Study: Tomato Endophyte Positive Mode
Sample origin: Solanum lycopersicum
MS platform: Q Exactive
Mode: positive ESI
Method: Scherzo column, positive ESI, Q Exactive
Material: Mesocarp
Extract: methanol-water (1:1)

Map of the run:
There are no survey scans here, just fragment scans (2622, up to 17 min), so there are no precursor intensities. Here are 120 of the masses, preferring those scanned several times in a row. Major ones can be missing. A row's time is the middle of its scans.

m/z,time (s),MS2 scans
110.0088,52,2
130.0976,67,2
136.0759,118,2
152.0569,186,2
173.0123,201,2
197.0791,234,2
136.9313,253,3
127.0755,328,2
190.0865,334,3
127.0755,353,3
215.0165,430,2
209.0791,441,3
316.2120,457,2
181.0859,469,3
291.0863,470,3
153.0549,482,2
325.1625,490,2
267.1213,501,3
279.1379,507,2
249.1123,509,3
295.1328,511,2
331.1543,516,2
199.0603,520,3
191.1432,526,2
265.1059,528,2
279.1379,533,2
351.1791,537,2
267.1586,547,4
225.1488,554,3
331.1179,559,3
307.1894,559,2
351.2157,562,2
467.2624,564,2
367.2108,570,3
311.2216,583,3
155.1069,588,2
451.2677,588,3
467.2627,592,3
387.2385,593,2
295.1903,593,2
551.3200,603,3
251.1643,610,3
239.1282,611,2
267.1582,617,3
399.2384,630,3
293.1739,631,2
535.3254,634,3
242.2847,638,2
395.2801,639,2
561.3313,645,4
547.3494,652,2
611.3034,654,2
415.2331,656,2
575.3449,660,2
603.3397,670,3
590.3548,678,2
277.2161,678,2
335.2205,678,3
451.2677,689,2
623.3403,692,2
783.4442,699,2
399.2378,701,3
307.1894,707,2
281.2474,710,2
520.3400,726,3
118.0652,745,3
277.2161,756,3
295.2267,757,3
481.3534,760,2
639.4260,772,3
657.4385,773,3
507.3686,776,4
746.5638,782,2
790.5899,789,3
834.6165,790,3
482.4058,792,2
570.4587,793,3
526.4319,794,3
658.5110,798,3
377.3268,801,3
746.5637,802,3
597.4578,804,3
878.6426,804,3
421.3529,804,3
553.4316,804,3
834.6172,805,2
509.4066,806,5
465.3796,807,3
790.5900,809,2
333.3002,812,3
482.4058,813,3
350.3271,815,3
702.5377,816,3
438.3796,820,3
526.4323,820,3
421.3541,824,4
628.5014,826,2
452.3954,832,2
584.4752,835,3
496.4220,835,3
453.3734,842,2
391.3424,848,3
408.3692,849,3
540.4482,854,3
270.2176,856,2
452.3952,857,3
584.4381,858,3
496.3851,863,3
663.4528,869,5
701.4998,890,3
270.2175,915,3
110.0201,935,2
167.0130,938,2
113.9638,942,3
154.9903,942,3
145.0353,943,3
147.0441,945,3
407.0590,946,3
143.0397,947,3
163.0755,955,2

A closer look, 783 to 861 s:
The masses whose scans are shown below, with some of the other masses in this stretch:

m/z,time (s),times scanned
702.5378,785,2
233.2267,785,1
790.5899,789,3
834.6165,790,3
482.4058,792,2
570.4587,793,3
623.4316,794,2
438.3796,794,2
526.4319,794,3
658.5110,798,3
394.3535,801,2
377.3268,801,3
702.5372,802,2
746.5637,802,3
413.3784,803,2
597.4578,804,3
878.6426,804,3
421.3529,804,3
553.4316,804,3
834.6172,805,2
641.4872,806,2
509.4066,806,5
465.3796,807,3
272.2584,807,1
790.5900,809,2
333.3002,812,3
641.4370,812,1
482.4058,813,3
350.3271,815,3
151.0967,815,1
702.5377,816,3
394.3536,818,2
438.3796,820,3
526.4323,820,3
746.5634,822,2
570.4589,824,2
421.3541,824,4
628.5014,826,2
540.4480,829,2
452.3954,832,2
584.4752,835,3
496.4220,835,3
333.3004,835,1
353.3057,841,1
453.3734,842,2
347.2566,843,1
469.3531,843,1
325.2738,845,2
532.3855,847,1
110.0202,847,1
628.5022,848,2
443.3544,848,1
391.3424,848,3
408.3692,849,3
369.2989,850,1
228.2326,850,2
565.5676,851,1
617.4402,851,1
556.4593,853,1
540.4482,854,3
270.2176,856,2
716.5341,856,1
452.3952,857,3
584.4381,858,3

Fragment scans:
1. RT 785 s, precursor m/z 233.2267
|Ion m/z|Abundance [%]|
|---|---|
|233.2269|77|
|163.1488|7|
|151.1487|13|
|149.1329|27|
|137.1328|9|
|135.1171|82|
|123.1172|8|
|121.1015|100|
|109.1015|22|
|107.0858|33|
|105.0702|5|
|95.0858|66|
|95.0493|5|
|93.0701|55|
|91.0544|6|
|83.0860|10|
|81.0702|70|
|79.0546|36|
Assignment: Ion formula C17H29+; adduct and structure open. Confidence 1.00.
Peak formulas, by exact mass: m/z 79.0546 C6H7+ | m/z 81.0702 C6H9+ | m/z 83.0860 C6H11+ | m/z 91.0544 C7H7+ | m/z 93.0701 C7H9+ | m/z 95.0858 C7H11+ | m/z 105.0702 C8H9+ | m/z 107.0858 C8H11+ | m/z 109.1015 C8H13+ | m/z 121.1015 C9H13+ | m/z 123.1172 C9H15+ | m/z 135.1171 C10H15+ | m/z 137.1328 C10H17+ | m/z 149.1329 C11H17+ | m/z 151.1487 C11H19+ | m/z 163.1488 C12H19+ | m/z 233.2269 precursor

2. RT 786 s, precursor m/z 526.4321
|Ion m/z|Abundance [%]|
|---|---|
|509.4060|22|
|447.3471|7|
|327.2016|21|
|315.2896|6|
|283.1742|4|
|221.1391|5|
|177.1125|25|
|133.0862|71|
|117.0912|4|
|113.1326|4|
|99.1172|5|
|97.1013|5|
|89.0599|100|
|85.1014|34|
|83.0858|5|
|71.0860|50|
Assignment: Likely formula C27H56O8 ([M+NH4]+, ion C27H60NO8+). Confidence 0.94. Class: Organooxygen compounds.
Possible structures for C27H56O8 [M+NH4]+ (probability): CCCCCCCCCCCCCOCCOCCOCCOCCOCCOCCOCCO 19% | CCCCCCCCCCCC(C)OCCOCCOCCOCCOCCOCCOCCO (in silico) 10% | not listed 71%
Peak formulas, by exact mass: m/z 71.0860 C5H11+ | m/z 83.0858 C6H11+ | m/z 85.1014 C6H13+ | m/z 97.1013 C7H13+ | m/z 99.1172 C7H15+ | m/z 113.1326 C8H17+ | m/z 117.0912 C6H13O2+ | m/z 327.2016 C14H31O8+ | m/z 509.4060 C27H57O8+

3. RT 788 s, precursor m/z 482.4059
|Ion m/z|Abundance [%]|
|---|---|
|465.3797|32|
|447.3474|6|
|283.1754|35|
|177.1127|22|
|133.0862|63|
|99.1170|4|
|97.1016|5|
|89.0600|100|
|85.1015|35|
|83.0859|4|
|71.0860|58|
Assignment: Likely formula C25H52O7 ([M+NH4]+, ion C25H56NO7+). Confidence 0.97. Class: Organooxygen compounds.
Peak formulas, by exact mass: m/z 71.0860 C5H11+ | m/z 83.0859 C6H11+ | m/z 85.1015 C6H13+ | m/z 97.1016 C7H13+ | m/z 99.1170 C7H15+ | m/z 283.1754 C12H27O7+ | m/z 465.3797 C25H53O7+

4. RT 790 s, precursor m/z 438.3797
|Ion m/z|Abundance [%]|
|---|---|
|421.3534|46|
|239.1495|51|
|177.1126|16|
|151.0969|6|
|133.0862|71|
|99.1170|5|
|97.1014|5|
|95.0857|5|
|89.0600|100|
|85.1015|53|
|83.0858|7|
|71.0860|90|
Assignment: Likely formula C23H48O6 ([M+NH4]+, ion C23H52NO6+). Confidence 0.97. Class: Organooxygen compounds.
Peak formulas, by exact mass: m/z 71.0860 C5H11+ | m/z 83.0858 C6H11+ | m/z 85.1015 C6H13+ | m/z 95.0857 C7H11+ | m/z 97.1014 C7H13+ | m/z 99.1170 C7H15+ | m/z 151.0969 C6H15O4+ | m/z 239.1495 C10H23O6+ | m/z 421.3534 C23H49O6+

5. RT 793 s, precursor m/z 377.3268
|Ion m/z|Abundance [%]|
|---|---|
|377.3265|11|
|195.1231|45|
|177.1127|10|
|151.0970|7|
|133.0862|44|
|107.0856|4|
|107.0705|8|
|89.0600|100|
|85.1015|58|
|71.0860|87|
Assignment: Ion formula C21H45O5+; adduct and structure open. Confidence 1.00. Class: Organooxygen compounds.
Peak formulas, by exact mass: m/z 71.0860 C5H11+ | m/z 85.1015 C6H13+ | m/z 107.0705 C4H11O3+ | m/z 107.0856 C8H11+ | m/z 151.0970 C6H15O4+ | m/z 195.1231 C8H19O5+ | m/z 377.3265 precursor

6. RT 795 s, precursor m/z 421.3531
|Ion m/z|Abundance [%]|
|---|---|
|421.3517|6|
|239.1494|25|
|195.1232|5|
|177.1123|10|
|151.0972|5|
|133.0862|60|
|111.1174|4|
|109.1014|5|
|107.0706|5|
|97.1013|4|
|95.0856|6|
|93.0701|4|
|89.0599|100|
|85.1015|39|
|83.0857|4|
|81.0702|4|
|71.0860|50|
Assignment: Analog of Laureth-5 (CCCCCCCCCCCCOCCOCCOCCOCCOCCO); mass difference +14.0157, +CH2. Formula C23H48O6, [M+H]+. Suggests one more CH2 (methylated form or homolog). The formula is firmer than the structure.
Peak formulas, by exact mass: m/z 71.0860 C5H11+ | m/z 83.0857 C6H11+ | m/z 85.1015 C6H13+ | m/z 97.1013 C7H13+ | m/z 111.1174 C8H15+ | m/z 151.0972 C6H15O4+ | m/z 195.1232 C8H19O5+ | m/z 239.1494 C10H23O6+ | m/z 421.3517 precursor

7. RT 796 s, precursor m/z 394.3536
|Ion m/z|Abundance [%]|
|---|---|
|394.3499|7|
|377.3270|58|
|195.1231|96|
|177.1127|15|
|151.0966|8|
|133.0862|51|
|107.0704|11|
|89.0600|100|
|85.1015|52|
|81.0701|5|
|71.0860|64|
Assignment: Likely formula C21H44O5 ([M+NH4]+, ion C21H48NO5+). Confidence 0.97. Class: Organooxygen compounds.
Peak formulas, by exact mass: m/z 71.0860 C5H11+ | m/z 81.0701 C6H9+ | m/z 85.1015 C6H13+ | m/z 107.0704 C4H11O3+ | m/z 151.0966 C6H15O4+ | m/z 195.1231 C8H19O5+ | m/z 377.3270 C21H45O5+ | m/z 394.3499 precursor

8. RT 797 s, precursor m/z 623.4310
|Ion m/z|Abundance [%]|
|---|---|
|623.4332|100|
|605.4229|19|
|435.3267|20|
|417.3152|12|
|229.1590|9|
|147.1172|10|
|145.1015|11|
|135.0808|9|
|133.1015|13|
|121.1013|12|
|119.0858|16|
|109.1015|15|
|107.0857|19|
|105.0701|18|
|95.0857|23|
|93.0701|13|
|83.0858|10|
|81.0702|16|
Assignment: Ion formula C39H59O6+; adduct and structure open. Confidence 0.96.
Peak formulas, by exact mass: m/z 81.0702 C6H9+ | m/z 83.0858 C6H11+ | m/z 93.0701 C7H9+ | m/z 95.0857 C7H11+ | m/z 105.0701 C8H9+ | m/z 107.0857 C8H11+ | m/z 109.1015 C8H13+ | m/z 119.0858 C9H11+ | m/z 121.1013 C9H13+ | m/z 133.1015 C10H13+ | m/z 135.0808 C9H11O+ | m/z 145.1015 C11H13+ | m/z 147.1172 C11H15+ | m/z 229.1590 C16H21O+ | m/z 417.3152 C30H41O+ | m/z 435.3267 C30H43O2+ | m/z 605.4229 C39H57O5+ | m/z 623.4332 precursor

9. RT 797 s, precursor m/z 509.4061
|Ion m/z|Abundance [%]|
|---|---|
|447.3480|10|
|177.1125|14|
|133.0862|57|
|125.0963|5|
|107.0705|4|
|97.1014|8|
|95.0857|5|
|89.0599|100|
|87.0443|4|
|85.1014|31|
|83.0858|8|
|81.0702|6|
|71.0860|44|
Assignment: Likely formula C27H56O8 ([M+H]+, ion C27H57O8+). Confidence 0.95. Class: Organooxygen compounds.
Peak formulas, by exact mass: m/z 71.0860 C5H11+ | m/z 81.0702 C6H9+ | m/z 83.0858 C6H11+ | m/z 85.1014 C6H13+ | m/z 87.0443 C4H7O2+ | m/z 95.0857 C7H11+ | m/z 97.1014 C7H13+ | m/z 107.0705 C4H11O3+ | m/z 125.0963 C8H13O+

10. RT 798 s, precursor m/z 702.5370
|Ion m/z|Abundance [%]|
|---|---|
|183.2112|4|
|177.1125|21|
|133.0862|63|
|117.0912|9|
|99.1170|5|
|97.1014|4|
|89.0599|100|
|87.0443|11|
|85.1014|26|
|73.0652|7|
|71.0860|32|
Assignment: Likely formula C35H72O12 ([M+NH4]+, ion C35H76NO12+). Confidence 0.94. Class: Organooxygen compounds.
Peak formulas, by exact mass: m/z 71.0860 C5H11+ | m/z 73.0652 C4H9O+ | m/z 85.1014 C6H13+ | m/z 87.0443 C4H7O2+ | m/z 89.0599 C4H9O2+ | m/z 97.1014 C7H13+ | m/z 99.1170 C7H15+ | m/z 117.0912 C6H13O2+ | m/z 133.0862 C6H13O3+ | m/z 177.1125 C8H17O4+ | m/z 183.2112 C13H27+

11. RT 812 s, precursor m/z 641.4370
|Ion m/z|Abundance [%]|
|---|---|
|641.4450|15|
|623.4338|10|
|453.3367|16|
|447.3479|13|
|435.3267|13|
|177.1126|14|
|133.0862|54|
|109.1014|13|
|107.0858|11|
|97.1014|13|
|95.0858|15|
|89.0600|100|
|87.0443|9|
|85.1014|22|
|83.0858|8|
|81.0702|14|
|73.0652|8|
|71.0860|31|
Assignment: Fragments with one fitting formula: 133.0862 C6H13O3+, 109.1014 C8H13+, 107.0858 C8H11+, 97.1014 C7H13+, 95.0858 C7H11+, 89.0600 C4H9O2+, 87.0443 C4H7O2+, 85.1014 C6H13+, 83.0858 C6H11+, 81.0702 C6H9+, 73.0652 C4H9O+, 71.0860 C5H11+.

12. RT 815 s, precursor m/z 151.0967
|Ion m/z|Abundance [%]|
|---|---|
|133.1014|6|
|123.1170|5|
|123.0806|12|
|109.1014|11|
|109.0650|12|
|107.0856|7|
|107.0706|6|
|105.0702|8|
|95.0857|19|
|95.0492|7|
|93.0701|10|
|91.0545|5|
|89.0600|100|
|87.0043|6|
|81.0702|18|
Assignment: [M+H]+ of C6H14O4, probably Triethylene glycol, OCCOCCOCCO. Confidence 0.79. Class: Organooxygen compounds.
Possible structures for C6H14O4 [M+H]+ (probability): Triethylene glycol, OCCOCCOCCO 79% | not listed 21%
Peak formulas, by exact mass: m/z 89.0600 C4H9O2+ (*CCOCCO) | m/z 107.0706 C4H11O3+

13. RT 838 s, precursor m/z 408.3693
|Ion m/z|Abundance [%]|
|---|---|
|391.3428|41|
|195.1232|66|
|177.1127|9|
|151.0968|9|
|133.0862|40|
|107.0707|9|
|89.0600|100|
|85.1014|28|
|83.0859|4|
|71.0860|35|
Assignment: [M+NH4]+ of C22H46O5; a weak lead is 2-[2-[2-(2-tetradecoxyethoxy)ethoxy]ethoxy]ethanol, CCCCCCCCCCCCCCOCCOCCOCCOCCO or something close to it. Confidence 0.68. Class: Organooxygen compounds.
Peak formulas, by exact mass: m/z 71.0860 C5H11+ | m/z 83.0859 C6H11+ | m/z 85.1014 C6H13+ | m/z 107.0707 C4H11O3+ | m/z 151.0968 C6H15O4+ | m/z 195.1232 C8H19O5+ | m/z 391.3428 C22H47O5+

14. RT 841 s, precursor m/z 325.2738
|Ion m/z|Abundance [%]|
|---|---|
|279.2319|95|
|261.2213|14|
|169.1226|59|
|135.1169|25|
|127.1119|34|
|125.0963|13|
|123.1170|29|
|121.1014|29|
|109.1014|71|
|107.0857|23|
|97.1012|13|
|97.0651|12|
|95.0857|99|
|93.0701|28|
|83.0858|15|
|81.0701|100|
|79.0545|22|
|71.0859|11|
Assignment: Likely formula C20H36O3 ([M+H]+, ion C20H37O3+). Confidence 0.88. Class: Fatty Acyls.
Peak formulas, by exact mass: m/z 71.0859 C5H11+ | m/z 79.0545 C6H7+ | m/z 81.0701 C6H9+ | m/z 83.0858 C6H11+ | m/z 93.0701 C7H9+ | m/z 95.0857 C7H11+ | m/z 97.0651 C6H9O+ | m/z 97.1012 C7H13+ | m/z 107.0857 C8H11+ | m/z 109.1014 C8H13+ | m/z 121.1014 C9H13+ | m/z 123.1170 C9H15+ | m/z 125.0963 C8H13O+ | m/z 127.1119 C8H15O+ | m/z 135.1169 C10H15+ | m/z 169.1226 C10H17O2+ | m/z 261.2213 C18H29O+ | m/z 279.2319 C18H31O2+

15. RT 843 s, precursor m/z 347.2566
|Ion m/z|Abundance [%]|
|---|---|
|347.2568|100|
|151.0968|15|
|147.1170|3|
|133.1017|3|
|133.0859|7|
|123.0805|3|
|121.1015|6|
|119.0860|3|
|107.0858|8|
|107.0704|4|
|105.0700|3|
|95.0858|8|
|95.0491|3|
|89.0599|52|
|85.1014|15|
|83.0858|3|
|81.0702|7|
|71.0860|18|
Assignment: Appears at about the same time as scan 14, and together they fit one molecule, C20H36O3, as [M+H]+ there and [M+Na]+ here. From this scan alone: Tentative composition C22H35O3+. This scan alone may not settle the call. Confidence 0.77.
Possible structures for C22H34O3 [M+H]+ (probability): CCCC=Cc1oc(C=CCCCCCCCCC(=O)O)c(C)c1C (in silico) 12% | not listed 88%
Peak formulas, by exact mass: m/z 71.0860 C5H11+ | m/z 81.0702 C6H9+ | m/z 83.0858 C6H11+ | m/z 85.1014 C6H13+ | m/z 95.0491 C6H7O+ | m/z 95.0858 C7H11+ | m/z 105.0700 C8H9+ | m/z 107.0704 C4H11O3+ | m/z 107.0858 C8H11+ | m/z 119.0860 C9H11+ | m/z 121.1015 C9H13+ | m/z 123.0805 C8H11O+ | m/z 133.1017 C10H13+ | m/z 147.1170 C11H15+ | m/z 347.2568 precursor

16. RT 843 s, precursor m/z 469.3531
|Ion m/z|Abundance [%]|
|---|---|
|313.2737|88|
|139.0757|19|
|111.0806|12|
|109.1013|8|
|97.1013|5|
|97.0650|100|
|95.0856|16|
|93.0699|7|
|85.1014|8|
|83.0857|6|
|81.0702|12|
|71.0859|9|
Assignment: Formula candidates: C27H49O6+, score 0.87. Top candidate: [M+H]+ of C27H48O6. If C27H49O6+: assigned product ions: 313.2737 C19H37O3+, 139.0757 C8H11O2+, 111.0806 C7H11O+, 109.1013 C8H13+, 97.1013 C7H13+, 97.0650 C6H9O+, 95.0856 C7H11+, 93.0699 C7H9+, 85.1014 C6H13+, 83.0857 C6H11+, 81.0702 C6H9+, 71.0859 C5H11+.

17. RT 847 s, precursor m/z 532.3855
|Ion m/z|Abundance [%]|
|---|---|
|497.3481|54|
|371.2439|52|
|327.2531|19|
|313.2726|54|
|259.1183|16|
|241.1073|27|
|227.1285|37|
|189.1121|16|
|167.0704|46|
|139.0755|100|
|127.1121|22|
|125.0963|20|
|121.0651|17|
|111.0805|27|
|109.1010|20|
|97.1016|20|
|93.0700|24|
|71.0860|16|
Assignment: Tentative composition C28H54NO8+.
Peak formulas, by exact mass: m/z 71.0860 C5H11+ | m/z 93.0700 C7H9+ | m/z 97.1016 C7H13+ | m/z 109.1010 C8H13+ | m/z 111.0805 C7H11O+ | m/z 121.0651 C8H9O+ | m/z 125.0963 C8H13O+ | m/z 127.1121 C8H15O+ | m/z 139.0755 C8H11O2+ | m/z 167.0704 C9H11O3+ | m/z 189.1121 C9H17O4+ | m/z 227.1285 C12H19O4+ | m/z 241.1073 C12H17O5+ | m/z 259.1183 C12H19O6+ | m/z 327.2531 C19H35O4+ | m/z 371.2439 C20H35O6+ | m/z 497.3481 C28H49O7+

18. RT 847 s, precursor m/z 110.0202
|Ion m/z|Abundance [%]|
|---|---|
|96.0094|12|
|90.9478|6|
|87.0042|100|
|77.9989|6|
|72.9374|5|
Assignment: Likely inorganic or metal-containing ion. Confidence 0.92.

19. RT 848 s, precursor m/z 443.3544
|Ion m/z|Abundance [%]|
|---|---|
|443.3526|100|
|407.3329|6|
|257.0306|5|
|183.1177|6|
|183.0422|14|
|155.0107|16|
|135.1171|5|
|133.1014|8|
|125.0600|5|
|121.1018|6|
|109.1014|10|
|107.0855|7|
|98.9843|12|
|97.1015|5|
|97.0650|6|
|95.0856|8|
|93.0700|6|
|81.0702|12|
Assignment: Tentative composition C29H47O3+. This scan alone may not settle the call. Confidence 0.75.
Peak formulas, by exact mass: m/z 81.0702 C6H9+ | m/z 93.0700 C7H9+ | m/z 95.0856 C7H11+ | m/z 97.0650 C6H9O+ | m/z 97.1015 C7H13+ | m/z 107.0855 C8H11+ | m/z 109.1014 C8H13+ | m/z 121.1018 C9H13+ | m/z 125.0600 C7H9O2+ | m/z 133.1014 C10H13+ | m/z 135.1171 C10H15+ | m/z 183.1177 C14H15+ | m/z 407.3329 C29H43O+ | m/z 443.3526 precursor

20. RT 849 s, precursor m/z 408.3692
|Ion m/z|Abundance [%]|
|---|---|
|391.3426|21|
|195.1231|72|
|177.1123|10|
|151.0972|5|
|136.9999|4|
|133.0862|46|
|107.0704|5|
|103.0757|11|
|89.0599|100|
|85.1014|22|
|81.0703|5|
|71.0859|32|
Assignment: [M+NH4]+ of C22H46O5; a weak lead is 2-[2-[2-(2-tetradecoxyethoxy)ethoxy]ethoxy]ethanol, CCCCCCCCCCCCCCOCCOCCOCCOCCO or something close to it. Confidence 0.61. Class: Organooxygen compounds.
Peak formulas, by exact mass: m/z 71.0859 C5H11+ | m/z 81.0703 C6H9+ | m/z 85.1014 C6H13+ | m/z 103.0757 C5H11O2+ | m/z 107.0704 C4H11O3+ | m/z 151.0972 C6H15O4+ | m/z 195.1231 C8H19O5+ | m/z 391.3426 C22H47O5+

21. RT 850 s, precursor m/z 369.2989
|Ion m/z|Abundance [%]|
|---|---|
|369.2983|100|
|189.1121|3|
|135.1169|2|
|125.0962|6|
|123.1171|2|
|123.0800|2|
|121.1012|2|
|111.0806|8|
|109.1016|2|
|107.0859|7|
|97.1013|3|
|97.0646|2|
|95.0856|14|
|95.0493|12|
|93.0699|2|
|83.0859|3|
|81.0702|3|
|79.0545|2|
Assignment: Tentative composition C22H41O4+. This scan alone may not settle the call. Confidence 0.72.
Possible structures for C22H40O4 [M+H]+ (probability): diethyl (Z)-octadec-9-enedioate, CCOC(=O)CCCCCCCC=CCCCCCCCC(=O)OCC 22% | not listed 78%
Peak formulas, by exact mass: m/z 79.0545 C6H7+ | m/z 81.0702 C6H9+ | m/z 83.0859 C6H11+ | m/z 93.0699 C7H9+ | m/z 95.0493 C6H7O+ | m/z 95.0856 C7H11+ | m/z 97.0646 C6H9O+ | m/z 97.1013 C7H13+ | m/z 107.0859 C8H11+ | m/z 109.1016 C8H13+ | m/z 111.0806 C7H11O+ | m/z 121.1012 C9H13+ | m/z 123.0800 C8H11O+ | m/z 123.1171 C9H15+ | m/z 125.0962 C8H13O+ | m/z 135.1169 C10H15+ | m/z 189.1121 C9H17O4+ | m/z 369.2983 precursor

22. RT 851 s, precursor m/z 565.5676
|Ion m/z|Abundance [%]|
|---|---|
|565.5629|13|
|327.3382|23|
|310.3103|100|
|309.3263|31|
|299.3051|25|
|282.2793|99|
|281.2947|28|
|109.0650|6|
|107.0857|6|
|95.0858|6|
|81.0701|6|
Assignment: Likely N-[2-(hexadecanoylamino)ethyl]octadecanamide, CCCCCCCCCCCCCCCCCC(=O)NCCNC(=O)CCCCCCCCCCCCCCC or a close isomer (C36H72N2O2, [M+H]+). Confidence 0.72.
Peak formulas, by exact mass: m/z 81.0701 C6H9+ | m/z 95.0858 C7H11+ | m/z 107.0857 C8H11+ | m/z 109.0650 C7H9O+ | m/z 281.2947 C18H37N2+ | m/z 282.2793 C18H36NO+ | m/z 299.3051 C18H39N2O+ | m/z 309.3263 C20H41N2+ | m/z 310.3103 C20H40NO+ | m/z 327.3382 C20H43N2O+ | m/z 565.5629 precursor

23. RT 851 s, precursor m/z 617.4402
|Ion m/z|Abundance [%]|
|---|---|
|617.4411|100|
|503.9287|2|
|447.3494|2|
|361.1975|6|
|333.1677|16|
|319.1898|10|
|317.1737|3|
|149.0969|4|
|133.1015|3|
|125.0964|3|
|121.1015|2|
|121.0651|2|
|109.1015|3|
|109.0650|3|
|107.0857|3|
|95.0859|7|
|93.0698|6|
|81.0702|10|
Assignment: Tentative composition C37H61O7+. This ion alone may not settle the call. Confidence 0.56.
Peak formulas, by exact mass: m/z 81.0702 C6H9+ | m/z 93.0698 C7H9+ | m/z 95.0859 C7H11+ | m/z 107.0857 C8H11+ | m/z 109.0650 C7H9O+ | m/z 109.1015 C8H13+ | m/z 121.0651 C8H9O+ | m/z 121.1015 C9H13+ | m/z 125.0964 C8H13O+ | m/z 133.1015 C10H13+ | m/z 149.0969 C10H13O+ | m/z 319.1898 C19H27O4+ | m/z 447.3494 C28H47O4+ | m/z 617.4411 precursor

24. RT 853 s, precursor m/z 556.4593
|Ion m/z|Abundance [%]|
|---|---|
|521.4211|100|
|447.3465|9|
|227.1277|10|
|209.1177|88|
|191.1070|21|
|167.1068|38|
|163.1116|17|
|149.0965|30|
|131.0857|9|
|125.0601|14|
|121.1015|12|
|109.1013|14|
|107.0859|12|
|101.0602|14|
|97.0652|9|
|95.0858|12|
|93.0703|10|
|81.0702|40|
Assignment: Likely formula C32H58O6 ([M+NH4]+, ion C32H62NO6+). Confidence 0.81.
Peak formulas, by exact mass: m/z 81.0702 C6H9+ | m/z 93.0703 C7H9+ | m/z 95.0858 C7H11+ | m/z 97.0652 C6H9O+ | m/z 101.0602 C5H9O2+ | m/z 107.0859 C8H11+ | m/z 109.1013 C8H13+ | m/z 121.1015 C9H13+ | m/z 125.0601 C7H9O2+ | m/z 131.0857 C10H11+ | m/z 149.0965 C10H13O+ | m/z 163.1116 C11H15O+ | m/z 167.1068 C10H15O2+ | m/z 191.1070 C12H15O2+ | m/z 209.1177 C12H17O3+ | m/z 227.1277 C12H19O4+ | m/z 521.4211 C32H57O5+

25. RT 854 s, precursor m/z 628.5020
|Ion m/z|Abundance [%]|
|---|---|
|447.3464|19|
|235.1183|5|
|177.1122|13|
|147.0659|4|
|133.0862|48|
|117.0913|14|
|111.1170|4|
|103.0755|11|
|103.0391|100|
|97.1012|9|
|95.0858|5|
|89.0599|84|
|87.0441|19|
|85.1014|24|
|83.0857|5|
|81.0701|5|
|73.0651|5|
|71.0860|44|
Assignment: Fragments with one fitting formula: 133.0862 C6H13O3+, 117.0913 C6H13O2+, 103.0755 C5H11O2+, 103.0391 C4H7O3+, 97.1012 C7H13+, 95.0858 C7H11+, 89.0599 C4H9O2+, 87.0441 C4H7O2+, 85.1014 C6H13+, 83.0857 C6H11+, 81.0701 C6H9+, 71.0860 C5H11+. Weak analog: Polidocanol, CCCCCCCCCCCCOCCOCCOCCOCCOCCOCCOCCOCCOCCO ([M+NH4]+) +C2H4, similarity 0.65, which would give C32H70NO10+.

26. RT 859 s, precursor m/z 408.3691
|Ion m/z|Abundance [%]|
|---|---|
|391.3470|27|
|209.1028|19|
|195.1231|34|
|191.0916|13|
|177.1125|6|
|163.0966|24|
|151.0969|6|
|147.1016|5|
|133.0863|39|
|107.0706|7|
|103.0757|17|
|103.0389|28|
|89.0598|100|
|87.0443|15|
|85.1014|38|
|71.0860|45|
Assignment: [M+NH4]+ of C22H46O5; a weak lead is 2-[2-[2-(2-tetradecoxyethoxy)ethoxy]ethoxy]ethanol, CCCCCCCCCCCCCCOCCOCCOCCOCCO or something close to it. Confidence 0.52. Class: Organooxygen compounds.
Possible structures for C22H46O5 [M+NH4]+ (probability): 2-[2-[2-(2-tetradecoxyethoxy)ethoxy]ethoxy]ethanol, CCCCCCCCCCCCCCOCCOCCOCCOCCO 20% | not listed 80%
Peak formulas, by exact mass: m/z 71.0860 C5H11+ | m/z 85.1014 C6H13+ | m/z 87.0443 C4H7O2+ | m/z 103.0389 C4H7O3+ | m/z 103.0757 C5H11O2+ | m/z 107.0706 C4H11O3+ | m/z 147.1016 C7H15O3+ | m/z 151.0969 C6H15O4+ | m/z 163.0966 C7H15O4+ | m/z 195.1231 C8H19O5+

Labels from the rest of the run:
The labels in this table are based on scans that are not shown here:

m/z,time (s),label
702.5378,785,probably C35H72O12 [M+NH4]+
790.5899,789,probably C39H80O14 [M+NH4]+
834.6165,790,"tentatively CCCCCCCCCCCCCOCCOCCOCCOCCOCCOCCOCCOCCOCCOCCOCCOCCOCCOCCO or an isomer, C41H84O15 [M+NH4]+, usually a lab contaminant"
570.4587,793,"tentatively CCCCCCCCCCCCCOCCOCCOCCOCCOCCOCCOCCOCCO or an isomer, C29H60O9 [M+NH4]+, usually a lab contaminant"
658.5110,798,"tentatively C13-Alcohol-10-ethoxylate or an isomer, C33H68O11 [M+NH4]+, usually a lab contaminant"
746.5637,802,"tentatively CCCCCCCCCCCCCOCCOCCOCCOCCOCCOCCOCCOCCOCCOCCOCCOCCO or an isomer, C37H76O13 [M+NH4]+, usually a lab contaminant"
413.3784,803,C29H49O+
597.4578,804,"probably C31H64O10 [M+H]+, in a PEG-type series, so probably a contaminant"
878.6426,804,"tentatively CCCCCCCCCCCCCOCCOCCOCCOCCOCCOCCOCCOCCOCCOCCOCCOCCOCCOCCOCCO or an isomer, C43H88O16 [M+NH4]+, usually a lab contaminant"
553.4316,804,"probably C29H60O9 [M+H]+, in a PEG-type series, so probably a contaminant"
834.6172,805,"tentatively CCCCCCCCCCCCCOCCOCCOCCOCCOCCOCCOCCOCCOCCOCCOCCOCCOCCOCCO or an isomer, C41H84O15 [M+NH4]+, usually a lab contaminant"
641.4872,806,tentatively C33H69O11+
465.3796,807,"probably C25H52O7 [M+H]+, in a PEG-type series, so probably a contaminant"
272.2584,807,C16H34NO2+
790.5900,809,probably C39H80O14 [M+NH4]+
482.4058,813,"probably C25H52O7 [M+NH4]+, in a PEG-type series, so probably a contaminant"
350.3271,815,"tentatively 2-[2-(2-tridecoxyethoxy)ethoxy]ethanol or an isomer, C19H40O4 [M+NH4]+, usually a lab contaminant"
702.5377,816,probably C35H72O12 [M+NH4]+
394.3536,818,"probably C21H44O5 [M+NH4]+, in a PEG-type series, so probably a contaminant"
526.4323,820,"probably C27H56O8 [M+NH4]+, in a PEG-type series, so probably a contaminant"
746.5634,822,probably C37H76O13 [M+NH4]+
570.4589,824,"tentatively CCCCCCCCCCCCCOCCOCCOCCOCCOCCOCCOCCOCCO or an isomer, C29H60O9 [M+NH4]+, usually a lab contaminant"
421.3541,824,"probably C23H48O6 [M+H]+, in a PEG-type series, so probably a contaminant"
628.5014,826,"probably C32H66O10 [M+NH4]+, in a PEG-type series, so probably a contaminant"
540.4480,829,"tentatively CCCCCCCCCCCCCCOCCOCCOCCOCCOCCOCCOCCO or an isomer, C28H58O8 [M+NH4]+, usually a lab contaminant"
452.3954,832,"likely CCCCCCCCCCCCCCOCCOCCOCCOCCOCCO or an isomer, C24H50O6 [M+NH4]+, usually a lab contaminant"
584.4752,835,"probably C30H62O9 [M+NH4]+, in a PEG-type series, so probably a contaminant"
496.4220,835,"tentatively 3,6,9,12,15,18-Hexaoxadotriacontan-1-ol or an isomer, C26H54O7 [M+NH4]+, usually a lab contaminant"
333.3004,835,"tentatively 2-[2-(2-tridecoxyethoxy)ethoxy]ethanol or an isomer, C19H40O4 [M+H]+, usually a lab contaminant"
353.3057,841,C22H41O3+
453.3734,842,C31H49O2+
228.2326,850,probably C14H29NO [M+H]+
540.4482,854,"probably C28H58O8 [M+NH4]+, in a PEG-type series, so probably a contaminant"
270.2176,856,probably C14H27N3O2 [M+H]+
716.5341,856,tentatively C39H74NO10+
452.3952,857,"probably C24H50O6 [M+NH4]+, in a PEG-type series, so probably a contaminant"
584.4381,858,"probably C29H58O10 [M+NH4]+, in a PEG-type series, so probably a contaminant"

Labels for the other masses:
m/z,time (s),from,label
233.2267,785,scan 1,C17H29+
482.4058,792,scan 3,"probably C25H52O7 [M+NH4]+, in a PEG-type series, so probably a contaminant"
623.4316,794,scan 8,C39H59O6+
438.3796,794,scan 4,"probably C23H48O6 [M+NH4]+, in a PEG-type series, so probably a contaminant"
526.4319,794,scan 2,"probably C27H56O8 [M+NH4]+, in a PEG-type series, so probably a contaminant"
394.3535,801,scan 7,"probably C21H44O5 [M+NH4]+, in a PEG-type series, so probably a contaminant"
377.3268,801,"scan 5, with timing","probably [M+H]+ of the molecule that gives 394.3535 (C21H44O5), in a PEG-type series, so probably a contaminant"
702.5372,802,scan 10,probably C35H72O12 [M+NH4]+
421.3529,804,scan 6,"probably C23H48O6 [M+H]+, in a PEG-type series, so probably a contaminant"
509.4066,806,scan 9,"probably C27H56O8 [M+H]+, in a PEG-type series, so probably a contaminant"
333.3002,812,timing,"probably [M+H]+ of the molecule that gives 350.3271 (tentatively 2-[2-(2-tridecoxyethoxy)ethoxy]ethanol or an isomer), usually a lab contaminant"
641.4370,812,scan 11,no label
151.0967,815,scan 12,"likely Triethylene glycol, C6H14O4 [M+H]+, usually a lab contaminant"
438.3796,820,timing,"probably [M+NH4]+ of the molecule that gives 421.3541 (C23H48O6), in a PEG-type series, so probably a contaminant"
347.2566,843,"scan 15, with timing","tentatively C22H35O3+, though it may just be [M+Na]+ of the molecule that gives 325.2738 (C20H36O3)"
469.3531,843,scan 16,no label
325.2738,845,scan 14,probably C20H36O3 [M+H]+
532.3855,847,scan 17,tentatively C28H54NO8+
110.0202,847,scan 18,probably an inorganic or metal-containing ion
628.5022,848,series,"probably an ethoxylated polymer, one of a series 44.026 Da apart in neutral mass"
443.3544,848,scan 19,tentatively C29H47O3+
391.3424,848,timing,"probably [M+H]+ of the molecule that gives 408.3692 (C22H46O5), usually a lab contaminant"
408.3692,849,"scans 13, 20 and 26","tentatively 2-[2-[2-(2-tetradecoxyethoxy)ethoxy]ethoxy]ethanol or an isomer, C22H46O5 [M+NH4]+, usually a lab contaminant"
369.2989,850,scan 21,tentatively C22H41O4+
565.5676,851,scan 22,"likely N-[2-(hexadecanoylamino)ethyl]octadecanamide or an isomer, C36H72N2O2 [M+H]+, usually a lab contaminant"
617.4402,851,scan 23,tentatively C37H61O7+
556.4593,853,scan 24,probably C32H58O6 [M+NH4]+

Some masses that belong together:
- At 801 s, 2 masses probably come from one molecule, C21H44O5, in a PEG-type series, so probably a contaminant: 394.3535 [M+NH4]+ and 377.3268 [M+H]+.
- At 815 s, 2 masses probably come from one molecule, tentatively 2-[2-(2-tridecoxyethoxy)ethoxy]ethanol or an isomer (C19H40O4), usually a lab contaminant: 350.3271 [M+NH4]+ and 333.3002 [M+H]+.
- At 824 s, 2 masses probably come from one molecule, C23H48O6, in a PEG-type series, so probably a contaminant: 421.3541 [M+H]+ and 438.3796 [M+NH4]+.
- At 849 s, 2 masses probably come from one molecule, tentatively 2-[2-[2-(2-tetradecoxyethoxy)ethoxy]ethoxy]ethanol or an isomer (C22H46O5), usually a lab contaminant: 408.3692 [M+NH4]+ and 391.3424 [M+H]+.